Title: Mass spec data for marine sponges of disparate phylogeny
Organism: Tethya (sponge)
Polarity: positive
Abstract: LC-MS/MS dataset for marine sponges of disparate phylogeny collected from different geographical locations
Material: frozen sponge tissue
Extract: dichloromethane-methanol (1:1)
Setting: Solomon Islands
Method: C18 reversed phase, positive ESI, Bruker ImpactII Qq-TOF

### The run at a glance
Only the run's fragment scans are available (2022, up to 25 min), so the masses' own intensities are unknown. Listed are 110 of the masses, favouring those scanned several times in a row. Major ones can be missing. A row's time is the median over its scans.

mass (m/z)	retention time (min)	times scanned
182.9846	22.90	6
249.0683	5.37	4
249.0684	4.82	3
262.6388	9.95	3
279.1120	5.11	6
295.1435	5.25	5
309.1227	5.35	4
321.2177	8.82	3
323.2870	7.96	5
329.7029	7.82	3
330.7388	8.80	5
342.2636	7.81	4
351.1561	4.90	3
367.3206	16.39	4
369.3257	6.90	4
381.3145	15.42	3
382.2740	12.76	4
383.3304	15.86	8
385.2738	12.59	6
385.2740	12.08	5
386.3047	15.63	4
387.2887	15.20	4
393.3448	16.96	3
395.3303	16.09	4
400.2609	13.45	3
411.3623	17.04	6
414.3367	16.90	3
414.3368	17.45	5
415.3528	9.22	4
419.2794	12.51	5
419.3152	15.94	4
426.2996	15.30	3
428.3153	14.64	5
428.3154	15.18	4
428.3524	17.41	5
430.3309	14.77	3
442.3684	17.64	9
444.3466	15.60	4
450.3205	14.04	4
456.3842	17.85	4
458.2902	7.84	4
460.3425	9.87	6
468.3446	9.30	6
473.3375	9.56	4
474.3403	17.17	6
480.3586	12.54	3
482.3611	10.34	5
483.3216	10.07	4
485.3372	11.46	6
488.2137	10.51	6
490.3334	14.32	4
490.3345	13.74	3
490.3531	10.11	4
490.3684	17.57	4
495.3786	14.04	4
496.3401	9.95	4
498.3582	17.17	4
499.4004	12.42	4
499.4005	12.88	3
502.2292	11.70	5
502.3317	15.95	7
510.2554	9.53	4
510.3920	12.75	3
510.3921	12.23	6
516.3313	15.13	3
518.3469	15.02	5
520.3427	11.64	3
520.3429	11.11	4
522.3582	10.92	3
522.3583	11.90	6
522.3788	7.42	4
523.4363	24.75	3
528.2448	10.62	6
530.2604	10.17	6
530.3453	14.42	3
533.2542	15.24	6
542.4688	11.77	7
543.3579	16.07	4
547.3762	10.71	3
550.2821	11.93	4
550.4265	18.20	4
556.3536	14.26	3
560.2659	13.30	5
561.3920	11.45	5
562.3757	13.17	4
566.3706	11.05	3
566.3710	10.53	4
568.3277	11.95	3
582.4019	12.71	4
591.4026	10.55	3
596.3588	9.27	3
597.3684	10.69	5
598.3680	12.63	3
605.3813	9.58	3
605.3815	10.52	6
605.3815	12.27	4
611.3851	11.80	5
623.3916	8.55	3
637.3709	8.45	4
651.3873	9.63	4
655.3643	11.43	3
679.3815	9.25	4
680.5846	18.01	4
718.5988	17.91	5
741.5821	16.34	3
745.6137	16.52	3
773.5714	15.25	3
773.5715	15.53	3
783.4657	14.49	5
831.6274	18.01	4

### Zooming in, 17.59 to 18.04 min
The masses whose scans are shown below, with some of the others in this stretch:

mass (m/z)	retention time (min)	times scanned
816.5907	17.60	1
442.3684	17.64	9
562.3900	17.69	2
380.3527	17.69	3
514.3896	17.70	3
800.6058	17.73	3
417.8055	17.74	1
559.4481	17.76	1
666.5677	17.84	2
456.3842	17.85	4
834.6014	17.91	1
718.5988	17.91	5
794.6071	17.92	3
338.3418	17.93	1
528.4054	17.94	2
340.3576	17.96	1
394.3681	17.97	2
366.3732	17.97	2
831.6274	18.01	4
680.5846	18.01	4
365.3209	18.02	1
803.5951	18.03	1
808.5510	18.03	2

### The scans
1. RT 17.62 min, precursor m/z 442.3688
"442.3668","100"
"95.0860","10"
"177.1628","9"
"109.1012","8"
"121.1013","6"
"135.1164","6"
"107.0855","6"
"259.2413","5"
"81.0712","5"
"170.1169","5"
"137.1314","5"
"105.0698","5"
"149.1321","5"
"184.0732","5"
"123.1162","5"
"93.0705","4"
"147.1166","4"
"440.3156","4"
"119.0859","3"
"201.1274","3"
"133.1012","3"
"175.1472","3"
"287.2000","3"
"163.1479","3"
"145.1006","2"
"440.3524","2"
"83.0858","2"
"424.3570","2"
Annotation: Ion C29H48NO2+; neutral C29H47NO2, RDBE 7; structure open.
Fragment ions:
- 83.0858: C6H11+
- 93.0705: C7H9+
- 95.0860: C7H11+
- 105.0698: C8H9+
- 107.0855: C8H11+
- 109.1012: C8H13+
- 119.0859: C9H11+
- 145.1006: C11H13+
- 147.1166: C11H15+
- 149.1321: C11H17+
- 163.1479: C12H19+
- 170.1169: C9H16NO2+
- 175.1472: C13H19+
- 177.1628: C13H21+
- 201.1274: C14H17O+
- 259.2413: C19H31+ (loss of C10H17NO2)
- 287.2000: C19H27O2+ (loss of C10H21N)
- 424.3570: C29H46NO+ (loss of H2O)
- 442.3668: precursor

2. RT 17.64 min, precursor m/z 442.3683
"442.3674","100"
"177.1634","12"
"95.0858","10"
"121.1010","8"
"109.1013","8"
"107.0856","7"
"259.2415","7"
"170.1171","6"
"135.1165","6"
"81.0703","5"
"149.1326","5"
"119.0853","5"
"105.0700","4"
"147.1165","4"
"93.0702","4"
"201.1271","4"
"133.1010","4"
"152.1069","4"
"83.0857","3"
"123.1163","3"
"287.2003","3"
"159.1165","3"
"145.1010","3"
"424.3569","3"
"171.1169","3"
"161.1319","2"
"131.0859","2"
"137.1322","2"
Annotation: Likely formula C29H47NO2 ([M+H]+, ion C29H48NO2+). This scan alone may not settle the call. (p = 0.78).
Fragment ions:
- 81.0703: C6H9+
- 83.0857: C6H11+
- 93.0702: C7H9+
- 95.0858: C7H11+
- 105.0700: C8H9+
- 107.0856: C8H11+
- 109.1013: C8H13+
- 119.0853: C9H11+
- 131.0859: C10H11+
- 145.1010: C11H13+
- 147.1165: C11H15+
- 149.1326: C11H17+
- 152.1069: C9H14NO+
- 159.1165: C12H15+
- 161.1319: C12H17+
- 170.1171: C9H16NO2+
- 171.1169: C13H15+
- 177.1634: C13H21+
- 201.1271: C14H17O+
- 259.2415: C19H31+ (loss of C10H17NO2)
- 287.2003: C19H27O2+ (loss of C10H21N)
- 424.3569: C29H46NO+ (loss of H2O)
- 442.3674: precursor

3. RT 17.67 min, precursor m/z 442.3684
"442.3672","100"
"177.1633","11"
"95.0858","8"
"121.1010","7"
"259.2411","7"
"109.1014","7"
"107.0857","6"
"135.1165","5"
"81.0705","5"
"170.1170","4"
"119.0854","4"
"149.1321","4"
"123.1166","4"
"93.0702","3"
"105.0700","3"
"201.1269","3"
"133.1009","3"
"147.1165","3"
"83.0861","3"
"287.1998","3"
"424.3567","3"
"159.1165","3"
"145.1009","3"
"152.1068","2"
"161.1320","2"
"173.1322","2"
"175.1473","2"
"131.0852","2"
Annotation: Likely formula C29H47NO2 ([M+H]+, ion C29H48NO2+). This scan alone may not settle the call. (p = 0.78).
Fragment ions:
- 81.0705: C6H9+
- 83.0861: C6H11+
- 93.0702: C7H9+
- 95.0858: C7H11+
- 105.0700: C8H9+
- 107.0857: C8H11+
- 109.1014: C8H13+
- 119.0854: C9H11+
- 131.0852: C10H11+
- 145.1009: C11H13+
- 147.1165: C11H15+
- 149.1321: C11H17+
- 152.1068: C9H14NO+
- 159.1165: C12H15+
- 161.1320: C12H17+
- 170.1170: C9H16NO2+
- 173.1322: C13H17+
- 175.1473: C13H19+
- 177.1633: C13H21+
- 201.1269: C14H17O+
- 259.2411: C19H31+ (loss of C10H17NO2)
- 287.1998: C19H27O2+ (loss of C10H21N)
- 424.3567: C29H46NO+ (loss of H2O)
- 442.3672: precursor

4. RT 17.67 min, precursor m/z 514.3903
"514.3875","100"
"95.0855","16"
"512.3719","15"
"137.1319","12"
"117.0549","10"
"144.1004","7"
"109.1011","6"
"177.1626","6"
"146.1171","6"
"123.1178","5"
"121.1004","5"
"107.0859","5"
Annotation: Tentative composition C32H52NO4+. This scan alone may not settle the call. (p = 0.76).
Fragment ions:
- 95.0855: C7H11+
- 107.0859: C8H11+
- 109.1011: C8H13+
- 117.0549: C5H9O3+
- 146.1171: C7H16NO2+
- 177.1626: C13H21+
- 514.3875: precursor

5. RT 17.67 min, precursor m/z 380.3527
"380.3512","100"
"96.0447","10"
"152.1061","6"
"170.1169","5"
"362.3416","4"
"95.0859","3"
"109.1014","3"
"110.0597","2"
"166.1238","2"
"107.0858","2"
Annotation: Composition C24H46NO2+; not identified further. (p = 1.00).
Fragment ions:
- 95.0859: C7H11+
- 96.0447: C5H6NO+
- 107.0858: C8H11+
- 109.1014: C8H13+
- 110.0597: C6H8NO+
- 152.1061: C9H14NO+
- 166.1238: C10H16NO+
- 170.1169: C9H16NO2+
- 362.3416: C24H44NO+ (loss of H2O)
- 380.3512: precursor

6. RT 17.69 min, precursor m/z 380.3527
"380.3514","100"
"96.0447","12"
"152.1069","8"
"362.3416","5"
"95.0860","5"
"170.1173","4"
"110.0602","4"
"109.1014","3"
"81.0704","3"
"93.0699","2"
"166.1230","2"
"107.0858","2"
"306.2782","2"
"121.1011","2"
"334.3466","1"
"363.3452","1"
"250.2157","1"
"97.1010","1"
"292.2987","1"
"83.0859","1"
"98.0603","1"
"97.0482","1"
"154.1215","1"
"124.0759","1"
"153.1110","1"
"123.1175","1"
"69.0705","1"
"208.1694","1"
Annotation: Composition C24H46NO2+; not identified further. (p = 1.00).
Fragment ions:
- 69.0705: C5H9+
- 81.0704: C6H9+
- 83.0859: C6H11+
- 93.0699: C7H9+
- 95.0860: C7H11+
- 96.0447: C5H6NO+
- 97.1010: C7H13+
- 98.0603: C5H8NO+
- 107.0858: C8H11+
- 109.1014: C8H13+
- 110.0602: C6H8NO+
- 124.0759: C7H10NO+
- 152.1069: C9H14NO+
- 154.1215: C9H16NO+
- 166.1230: C10H16NO+
- 170.1173: C9H16NO2+
- 208.1694: C13H22NO+ (loss of C11H24O)
- 250.2157: C16H28NO+ (loss of C8H18O)
- 292.2987: C20H38N+ (loss of C4H8O2)
- 306.2782: C20H36NO+ (loss of C4H10O)
- 334.3466: C23H44N+ (loss of CH2O2)
- 362.3416: C24H44NO+ (loss of H2O)
- 380.3514: precursor

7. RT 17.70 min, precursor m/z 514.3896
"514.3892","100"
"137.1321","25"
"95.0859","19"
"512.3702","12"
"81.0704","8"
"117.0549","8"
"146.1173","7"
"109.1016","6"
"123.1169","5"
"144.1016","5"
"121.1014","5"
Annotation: Tentative composition C32H52NO4+. This scan alone may not settle the call. (p = 0.82).
Fragment ions:
- 81.0704: C6H9+
- 95.0859: C7H11+
- 109.1016: C8H13+
- 117.0549: C5H9O3+
- 144.1016: C7H14NO2+
- 146.1173: C7H16NO2+
- 514.3892: precursor

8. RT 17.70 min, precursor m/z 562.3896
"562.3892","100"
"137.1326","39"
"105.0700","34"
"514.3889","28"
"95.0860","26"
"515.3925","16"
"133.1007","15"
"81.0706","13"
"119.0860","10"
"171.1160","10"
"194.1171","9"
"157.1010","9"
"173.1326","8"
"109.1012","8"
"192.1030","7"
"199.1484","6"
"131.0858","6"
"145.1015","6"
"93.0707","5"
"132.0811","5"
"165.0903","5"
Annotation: Ranked ion formulas (unconfirmed): C36H52NO4+ 0.54; C29H57NO7P+ 0.20. Under C36H52NO4+: fragment formulas: 199.1484 C15H19+, 194.1171 C11H16NO2+, 192.1030 C11H14NO2+, 173.1326 C13H17+, 171.1160 C13H15+, 165.0903 C10H13O2+, 157.1010 C12H13+, 145.1015 C11H13+, 132.0811 C9H10N+, 131.0858 C10H11+, 119.0860 C9H11+, 109.1012 C8H13+, 105.0700 C8H9+, 95.0860 C7H11+, 93.0707 C7H9+, 81.0706 C6H9+. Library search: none.

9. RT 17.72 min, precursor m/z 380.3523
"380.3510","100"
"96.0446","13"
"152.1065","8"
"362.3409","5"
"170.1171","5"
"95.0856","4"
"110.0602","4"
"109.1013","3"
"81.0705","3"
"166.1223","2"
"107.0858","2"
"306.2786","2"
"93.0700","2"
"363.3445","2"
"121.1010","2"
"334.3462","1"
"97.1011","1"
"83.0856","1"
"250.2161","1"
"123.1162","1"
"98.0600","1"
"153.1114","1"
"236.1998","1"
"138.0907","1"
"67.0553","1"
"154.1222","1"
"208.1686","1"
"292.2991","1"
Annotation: Composition C24H46NO2+; not identified further. (p = 1.00).
Fragment ions:
- 67.0553: C5H7+
- 81.0705: C6H9+
- 83.0856: C6H11+
- 93.0700: C7H9+
- 95.0856: C7H11+
- 96.0446: C5H6NO+
- 97.1011: C7H13+
- 98.0600: C5H8NO+
- 107.0858: C8H11+
- 109.1013: C8H13+
- 110.0602: C6H8NO+
- 138.0907: C8H12NO+
- 152.1065: C9H14NO+
- 154.1222: C9H16NO+
- 166.1223: C10H16NO+
- 170.1171: C9H16NO2+
- 208.1686: C13H22NO+ (loss of C11H24O)
- 236.1998: C15H26NO+ (loss of C9H20O)
- 250.2161: C16H28NO+ (loss of C8H18O)
- 292.2991: C20H38N+ (loss of C4H8O2)
- 306.2786: C20H36NO+ (loss of C4H10O)
- 334.3462: C23H44N+ (loss of CH2O2)
- 362.3409: C24H44NO+ (loss of H2O)
- 380.3510: precursor

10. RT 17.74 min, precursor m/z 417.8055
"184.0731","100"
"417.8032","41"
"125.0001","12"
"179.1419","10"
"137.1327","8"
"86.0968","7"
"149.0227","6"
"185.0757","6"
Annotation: Small ions: 86.0968 C5H12N+. No confident formula. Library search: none.

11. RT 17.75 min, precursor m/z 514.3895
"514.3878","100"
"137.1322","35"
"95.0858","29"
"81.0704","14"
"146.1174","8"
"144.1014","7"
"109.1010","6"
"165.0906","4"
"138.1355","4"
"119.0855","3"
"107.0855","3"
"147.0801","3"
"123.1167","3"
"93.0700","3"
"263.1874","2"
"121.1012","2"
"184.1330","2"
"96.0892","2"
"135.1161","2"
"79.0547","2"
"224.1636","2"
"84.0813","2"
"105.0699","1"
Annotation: Tentative composition C32H52NO4+. (p = 0.84).
Fragment ions:
- 79.0547: C6H7+
- 81.0704: C6H9+
- 84.0813: C5H10N+
- 93.0700: C7H9+
- 95.0858: C7H11+
- 105.0699: C8H9+
- 107.0855: C8H11+
- 109.1010: C8H13+
- 119.0855: C9H11+
- 144.1014: C7H14NO2+
- 146.1174: C7H16NO2+
- 147.0801: C10H11O+
- 165.0906: C10H13O2+
- 184.1330: C10H18NO2+
- 224.1636: C13H22NO2+
- 514.3878: precursor

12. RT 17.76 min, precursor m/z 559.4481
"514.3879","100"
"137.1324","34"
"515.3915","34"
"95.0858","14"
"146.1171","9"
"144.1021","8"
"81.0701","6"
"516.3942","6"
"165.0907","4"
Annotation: Losses from the precursor: C2H7N to 514.3879. Small ions: 95.0858 C7H11+, 81.0701 C6H9+. No confident formula. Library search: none.

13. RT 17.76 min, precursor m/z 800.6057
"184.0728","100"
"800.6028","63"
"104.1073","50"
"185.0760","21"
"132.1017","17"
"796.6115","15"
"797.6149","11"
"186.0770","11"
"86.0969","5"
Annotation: Small ions: 104.1073 C5H14NO+, 86.0969 C5H12N+. Possible markers: 104.1073 (choline). No confident formula. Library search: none.

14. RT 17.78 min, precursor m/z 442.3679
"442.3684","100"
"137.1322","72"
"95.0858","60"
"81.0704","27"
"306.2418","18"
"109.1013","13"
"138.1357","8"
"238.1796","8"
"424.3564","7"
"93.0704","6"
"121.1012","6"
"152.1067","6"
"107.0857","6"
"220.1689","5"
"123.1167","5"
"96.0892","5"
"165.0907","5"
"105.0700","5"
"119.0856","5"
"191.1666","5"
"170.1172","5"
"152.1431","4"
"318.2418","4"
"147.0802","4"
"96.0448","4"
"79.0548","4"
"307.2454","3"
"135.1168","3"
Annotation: Likely formula C29H47NO2 ([M+H]+, ion C29H48NO2+). (p = 0.87).
Fragment ions:
- 79.0548: C6H7+
- 81.0704: C6H9+
- 93.0704: C7H9+
- 95.0858: C7H11+
- 96.0448: C5H6NO+
- 105.0700: C8H9+
- 107.0857: C8H11+
- 109.1013: C8H13+
- 119.0856: C9H11+
- 147.0802: C10H11O+
- 152.1067: C9H14NO+
- 152.1431: C10H18N+
- 165.0907: C10H13O2+
- 170.1172: C9H16NO2+
- 220.1689: C14H22NO+
- 238.1796: C14H24NO2+
- 306.2418: C19H32NO2+ (loss of C10H16)
- 318.2418: C20H32NO2+ (loss of C9H16)
- 424.3564: C29H46NO+ (loss of H2O)
- 442.3684: precursor

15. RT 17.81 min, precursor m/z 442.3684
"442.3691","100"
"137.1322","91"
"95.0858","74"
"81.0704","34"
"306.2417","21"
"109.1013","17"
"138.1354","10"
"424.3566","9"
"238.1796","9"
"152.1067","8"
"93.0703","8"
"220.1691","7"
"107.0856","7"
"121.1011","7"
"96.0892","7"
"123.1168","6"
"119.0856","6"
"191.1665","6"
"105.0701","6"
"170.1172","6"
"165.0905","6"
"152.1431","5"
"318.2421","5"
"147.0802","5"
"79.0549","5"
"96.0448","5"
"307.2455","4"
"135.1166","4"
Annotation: Likely formula C29H47NO2 ([M+H]+, ion C29H48NO2+). (p = 0.87). Class: Prenol lipids.
Fragment ions:
- 79.0549: C6H7+
- 81.0704: C6H9+
- 93.0703: C7H9+
- 95.0858: C7H11+
- 96.0448: C5H6NO+
- 105.0701: C8H9+
- 107.0856: C8H11+
- 109.1013: C8H13+
- 119.0856: C9H11+
- 147.0802: C10H11O+
- 152.1067: C9H14NO+
- 152.1431: C10H18N+
- 165.0905: C10H13O2+
- 170.1172: C9H16NO2+
- 220.1691: C14H22NO+
- 238.1796: C14H24NO2+
- 306.2417: C19H32NO2+ (loss of C10H16)
- 318.2421: C20H32NO2+ (loss of C9H16)
- 424.3566: C29H46NO+ (loss of H2O)
- 442.3691: precursor

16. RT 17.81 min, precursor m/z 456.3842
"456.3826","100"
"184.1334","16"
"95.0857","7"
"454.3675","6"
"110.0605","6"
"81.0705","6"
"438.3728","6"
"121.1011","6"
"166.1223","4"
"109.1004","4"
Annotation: Tentative composition C30H50NO2+. (p = 0.79).
Fragment ions:
- 81.0705: C6H9+
- 95.0857: C7H11+
- 109.1004: C8H13+
- 110.0605: C6H8NO+
- 166.1223: C10H16NO+
- 184.1334: C10H18NO2+
- 438.3728: C30H48NO+ (loss of H2O)
- 456.3826: precursor

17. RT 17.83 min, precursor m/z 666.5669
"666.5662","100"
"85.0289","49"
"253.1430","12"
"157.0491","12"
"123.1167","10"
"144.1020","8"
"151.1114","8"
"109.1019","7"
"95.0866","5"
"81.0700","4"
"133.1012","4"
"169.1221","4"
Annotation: Tentative composition C40H76NO6+. Another ion of the same compound would help confirm this. (p = 0.62).
Fragment ions:
- 81.0700: C6H9+
- 85.0289: C4H5O2+
- 95.0866: C7H11+
- 109.1019: C8H13+
- 144.1020: C7H14NO2+
- 151.1114: C10H15O+
- 157.0491: C7H9O4+
- 169.1221: C10H17O2+
- 253.1430: C14H21O4+
- 666.5662: precursor

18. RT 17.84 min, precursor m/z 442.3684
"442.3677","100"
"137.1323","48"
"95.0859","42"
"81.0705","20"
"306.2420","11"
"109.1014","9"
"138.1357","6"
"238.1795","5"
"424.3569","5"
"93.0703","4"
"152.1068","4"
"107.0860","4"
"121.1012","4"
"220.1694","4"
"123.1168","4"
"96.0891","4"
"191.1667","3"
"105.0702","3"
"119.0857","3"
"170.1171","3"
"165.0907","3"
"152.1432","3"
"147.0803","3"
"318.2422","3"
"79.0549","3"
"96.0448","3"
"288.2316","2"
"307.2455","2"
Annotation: Likely formula C29H47NO2 ([M+H]+, ion C29H48NO2+). (p = 0.87).
Fragment ions:
- 79.0549: C6H7+
- 81.0705: C6H9+
- 93.0703: C7H9+
- 95.0859: C7H11+
- 96.0448: C5H6NO+
- 105.0702: C8H9+
- 107.0860: C8H11+
- 109.1014: C8H13+
- 119.0857: C9H11+
- 147.0803: C10H11O+
- 152.1068: C9H14NO+
- 152.1432: C10H18N+
- 165.0907: C10H13O2+
- 170.1171: C9H16NO2+
- 220.1694: C14H22NO+
- 238.1795: C14H24NO2+
- 288.2316: C19H30NO+ (loss of C10H18O)
- 306.2420: C19H32NO2+ (loss of C10H16)
- 318.2422: C20H32NO2+ (loss of C9H16)
- 424.3569: C29H46NO+ (loss of H2O)
- 442.3677: precursor

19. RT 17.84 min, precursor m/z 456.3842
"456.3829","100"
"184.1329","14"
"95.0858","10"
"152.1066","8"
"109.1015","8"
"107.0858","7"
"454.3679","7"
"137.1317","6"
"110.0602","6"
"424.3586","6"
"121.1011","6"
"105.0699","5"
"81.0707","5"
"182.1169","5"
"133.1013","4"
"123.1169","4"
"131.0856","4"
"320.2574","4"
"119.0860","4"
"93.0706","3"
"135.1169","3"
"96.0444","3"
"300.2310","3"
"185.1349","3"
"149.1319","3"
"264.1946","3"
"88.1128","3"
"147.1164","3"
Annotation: Likely formula C30H49NO2 ([M+H]+, ion C30H50NO2+). (p = 0.85).
Fragment ions:
- 81.0707: C6H9+
- 88.1128: C5H14N+
- 93.0706: C7H9+
- 95.0858: C7H11+
- 96.0444: C5H6NO+
- 105.0699: C8H9+
- 107.0858: C8H11+
- 109.1015: C8H13+
- 110.0602: C6H8NO+
- 119.0860: C9H11+
- 131.0856: C10H11+
- 147.1164: C11H15+
- 149.1319: C11H17+
- 152.1066: C9H14NO+
- 182.1169: C10H16NO2+
- 184.1329: C10H18NO2+
- 264.1946: C16H26NO2+ (loss of C14H24)
- 300.2310: C20H30NO+ (loss of C10H20O)
- 320.2574: C20H34NO2+ (loss of C10H16)
- 424.3586: C29H46NO+ (loss of CH4O)
- 456.3829: precursor

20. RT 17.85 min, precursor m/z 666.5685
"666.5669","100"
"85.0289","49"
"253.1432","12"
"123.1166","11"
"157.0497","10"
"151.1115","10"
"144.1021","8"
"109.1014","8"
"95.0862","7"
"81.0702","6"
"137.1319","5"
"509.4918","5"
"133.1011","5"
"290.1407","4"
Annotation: Small ions: 109.1014 C8H13+, 95.0862 C7H11+, 85.0289 C4H5O2+, 81.0702 C6H9+. Ranked ion formulas (unconfirmed): C40H76NO6+ 0.48. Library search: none.

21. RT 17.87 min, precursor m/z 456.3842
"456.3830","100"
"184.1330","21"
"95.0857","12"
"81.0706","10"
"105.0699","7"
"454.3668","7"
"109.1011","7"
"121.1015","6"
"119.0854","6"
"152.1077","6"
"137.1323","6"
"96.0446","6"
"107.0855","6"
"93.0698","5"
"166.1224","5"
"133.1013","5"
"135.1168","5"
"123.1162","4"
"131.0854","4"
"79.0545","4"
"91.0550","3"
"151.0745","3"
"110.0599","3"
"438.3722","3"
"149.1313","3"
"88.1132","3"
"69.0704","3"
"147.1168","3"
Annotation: Likely formula C30H49NO2 ([M+H]+, ion C30H50NO2+). (p = 0.85).
Fragment ions:
- 69.0704: C5H9+
- 79.0545: C6H7+
- 81.0706: C6H9+
- 88.1132: C5H14N+
- 91.0550: C7H7+
- 93.0698: C7H9+
- 95.0857: C7H11+
- 96.0446: C5H6NO+
- 105.0699: C8H9+
- 107.0855: C8H11+
- 109.1011: C8H13+
- 110.0599: C6H8NO+
- 119.0854: C9H11+
- 131.0854: C10H11+
- 147.1168: C11H15+
- 149.1313: C11H17+
- 151.0745: C9H11O2+
- 152.1077: C9H14NO+
- 166.1224: C10H16NO+
- 184.1330: C10H18NO2+
- 438.3722: C30H48NO+ (loss of H2O)
- 456.3830: precursor

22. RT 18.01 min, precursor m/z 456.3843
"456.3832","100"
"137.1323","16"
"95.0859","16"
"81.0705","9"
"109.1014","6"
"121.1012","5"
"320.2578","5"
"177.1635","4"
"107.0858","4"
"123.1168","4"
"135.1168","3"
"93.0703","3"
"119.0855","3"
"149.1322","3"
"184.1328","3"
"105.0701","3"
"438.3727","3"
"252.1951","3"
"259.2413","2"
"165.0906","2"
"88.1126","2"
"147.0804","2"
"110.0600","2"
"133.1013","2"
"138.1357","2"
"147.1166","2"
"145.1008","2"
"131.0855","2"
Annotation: Composition C30H50NO2+; not identified further. (p = 1.00). Class: Prenol lipids.
Fragment ions:
- 81.0705: C6H9+
- 88.1126: C5H14N+
- 93.0703: C7H9+
- 95.0859: C7H11+
- 105.0701: C8H9+
- 107.0858: C8H11+
- 109.1014: C8H13+
- 110.0600: C6H8NO+
- 119.0855: C9H11+
- 131.0855: C10H11+
- 145.1008: C11H13+
- 147.0804: C10H11O+
- 147.1166: C11H15+
- 149.1322: C11H17+
- 165.0906: C10H13O2+
- 177.1635: C13H21+
- 184.1328: C10H18NO2+
- 252.1951: C15H26NO2+
- 259.2413: C19H31+ (loss of C11H19NO2)
- 320.2578: C20H34NO2+ (loss of C10H16)
- 438.3727: C30H48NO+ (loss of H2O)
- 456.3832: precursor

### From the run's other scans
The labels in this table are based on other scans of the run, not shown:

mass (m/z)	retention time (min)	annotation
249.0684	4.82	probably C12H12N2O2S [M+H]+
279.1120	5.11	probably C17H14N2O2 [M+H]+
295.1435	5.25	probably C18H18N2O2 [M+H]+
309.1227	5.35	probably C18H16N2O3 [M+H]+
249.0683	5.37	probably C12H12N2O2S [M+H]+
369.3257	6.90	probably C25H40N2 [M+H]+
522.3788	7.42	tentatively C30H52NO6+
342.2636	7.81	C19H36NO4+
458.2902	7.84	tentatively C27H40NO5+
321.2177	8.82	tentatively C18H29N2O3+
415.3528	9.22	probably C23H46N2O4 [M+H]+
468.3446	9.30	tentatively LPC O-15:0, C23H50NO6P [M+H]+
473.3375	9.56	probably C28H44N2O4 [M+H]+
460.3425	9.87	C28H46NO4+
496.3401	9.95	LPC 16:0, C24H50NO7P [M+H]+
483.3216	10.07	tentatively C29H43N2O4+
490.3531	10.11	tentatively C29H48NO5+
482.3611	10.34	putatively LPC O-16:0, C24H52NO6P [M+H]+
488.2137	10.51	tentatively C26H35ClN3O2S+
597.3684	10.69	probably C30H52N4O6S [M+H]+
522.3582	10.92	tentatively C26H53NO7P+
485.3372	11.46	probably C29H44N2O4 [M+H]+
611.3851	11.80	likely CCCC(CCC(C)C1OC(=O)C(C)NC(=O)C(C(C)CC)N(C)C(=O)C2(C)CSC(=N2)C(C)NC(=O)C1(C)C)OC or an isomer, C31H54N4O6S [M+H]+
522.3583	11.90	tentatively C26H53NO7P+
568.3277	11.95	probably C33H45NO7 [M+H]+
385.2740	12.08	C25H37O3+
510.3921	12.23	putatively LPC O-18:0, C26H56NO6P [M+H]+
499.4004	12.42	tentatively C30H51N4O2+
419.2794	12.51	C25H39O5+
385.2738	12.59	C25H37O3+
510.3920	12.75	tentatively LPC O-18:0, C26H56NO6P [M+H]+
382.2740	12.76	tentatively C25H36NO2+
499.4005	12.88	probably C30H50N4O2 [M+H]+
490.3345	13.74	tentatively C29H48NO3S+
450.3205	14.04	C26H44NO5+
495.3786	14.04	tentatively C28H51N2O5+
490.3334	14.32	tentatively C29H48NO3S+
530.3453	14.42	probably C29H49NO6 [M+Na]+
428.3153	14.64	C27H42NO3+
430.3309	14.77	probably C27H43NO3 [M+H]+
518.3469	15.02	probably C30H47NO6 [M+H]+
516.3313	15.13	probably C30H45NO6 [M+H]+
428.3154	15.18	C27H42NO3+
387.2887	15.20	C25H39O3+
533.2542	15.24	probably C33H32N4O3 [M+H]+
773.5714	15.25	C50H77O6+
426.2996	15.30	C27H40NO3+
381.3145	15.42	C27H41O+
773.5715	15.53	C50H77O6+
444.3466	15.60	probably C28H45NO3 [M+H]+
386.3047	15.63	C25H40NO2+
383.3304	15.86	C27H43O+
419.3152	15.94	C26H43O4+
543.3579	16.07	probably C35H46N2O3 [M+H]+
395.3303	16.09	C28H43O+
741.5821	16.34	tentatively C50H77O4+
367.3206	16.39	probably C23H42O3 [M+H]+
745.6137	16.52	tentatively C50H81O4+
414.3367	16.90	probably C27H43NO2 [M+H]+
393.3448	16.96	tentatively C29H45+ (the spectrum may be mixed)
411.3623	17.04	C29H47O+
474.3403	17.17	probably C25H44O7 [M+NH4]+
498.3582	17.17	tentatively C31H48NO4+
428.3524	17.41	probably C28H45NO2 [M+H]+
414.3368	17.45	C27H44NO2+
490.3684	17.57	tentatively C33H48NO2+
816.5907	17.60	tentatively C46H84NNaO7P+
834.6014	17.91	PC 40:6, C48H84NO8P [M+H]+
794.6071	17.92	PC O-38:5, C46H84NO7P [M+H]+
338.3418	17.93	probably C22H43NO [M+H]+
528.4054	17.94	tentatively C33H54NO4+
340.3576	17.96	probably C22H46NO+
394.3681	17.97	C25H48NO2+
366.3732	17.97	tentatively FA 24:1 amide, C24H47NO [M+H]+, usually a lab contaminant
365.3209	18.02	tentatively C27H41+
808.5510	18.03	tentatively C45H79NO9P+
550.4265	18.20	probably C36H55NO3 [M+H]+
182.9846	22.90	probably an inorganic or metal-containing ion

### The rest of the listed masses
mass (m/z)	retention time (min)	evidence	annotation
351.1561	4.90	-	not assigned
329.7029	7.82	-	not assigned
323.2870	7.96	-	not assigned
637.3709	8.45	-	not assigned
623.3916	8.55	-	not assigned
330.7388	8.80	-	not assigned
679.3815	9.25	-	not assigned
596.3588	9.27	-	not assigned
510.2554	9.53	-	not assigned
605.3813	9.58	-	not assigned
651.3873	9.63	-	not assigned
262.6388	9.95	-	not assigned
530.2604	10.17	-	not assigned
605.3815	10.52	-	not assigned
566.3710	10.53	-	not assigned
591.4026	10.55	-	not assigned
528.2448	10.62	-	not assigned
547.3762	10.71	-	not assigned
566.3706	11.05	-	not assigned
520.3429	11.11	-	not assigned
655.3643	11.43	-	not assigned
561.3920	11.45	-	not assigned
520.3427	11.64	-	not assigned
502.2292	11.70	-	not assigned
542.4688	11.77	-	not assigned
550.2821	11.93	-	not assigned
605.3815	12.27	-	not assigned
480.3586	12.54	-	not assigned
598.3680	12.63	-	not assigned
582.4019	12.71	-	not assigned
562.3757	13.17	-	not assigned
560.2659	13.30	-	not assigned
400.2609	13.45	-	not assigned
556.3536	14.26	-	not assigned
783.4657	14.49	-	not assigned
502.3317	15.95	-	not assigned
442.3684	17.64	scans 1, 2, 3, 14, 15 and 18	probably C29H47NO2 [M+H]+
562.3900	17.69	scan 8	not assigned
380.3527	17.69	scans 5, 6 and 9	C24H46NO2+
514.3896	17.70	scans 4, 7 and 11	tentatively C32H52NO4+
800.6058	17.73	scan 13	not assigned
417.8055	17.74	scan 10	not assigned
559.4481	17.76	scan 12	not assigned
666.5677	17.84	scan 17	tentatively C40H76NO6+
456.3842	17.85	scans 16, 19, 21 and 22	probably C30H49NO2 [M+H]+
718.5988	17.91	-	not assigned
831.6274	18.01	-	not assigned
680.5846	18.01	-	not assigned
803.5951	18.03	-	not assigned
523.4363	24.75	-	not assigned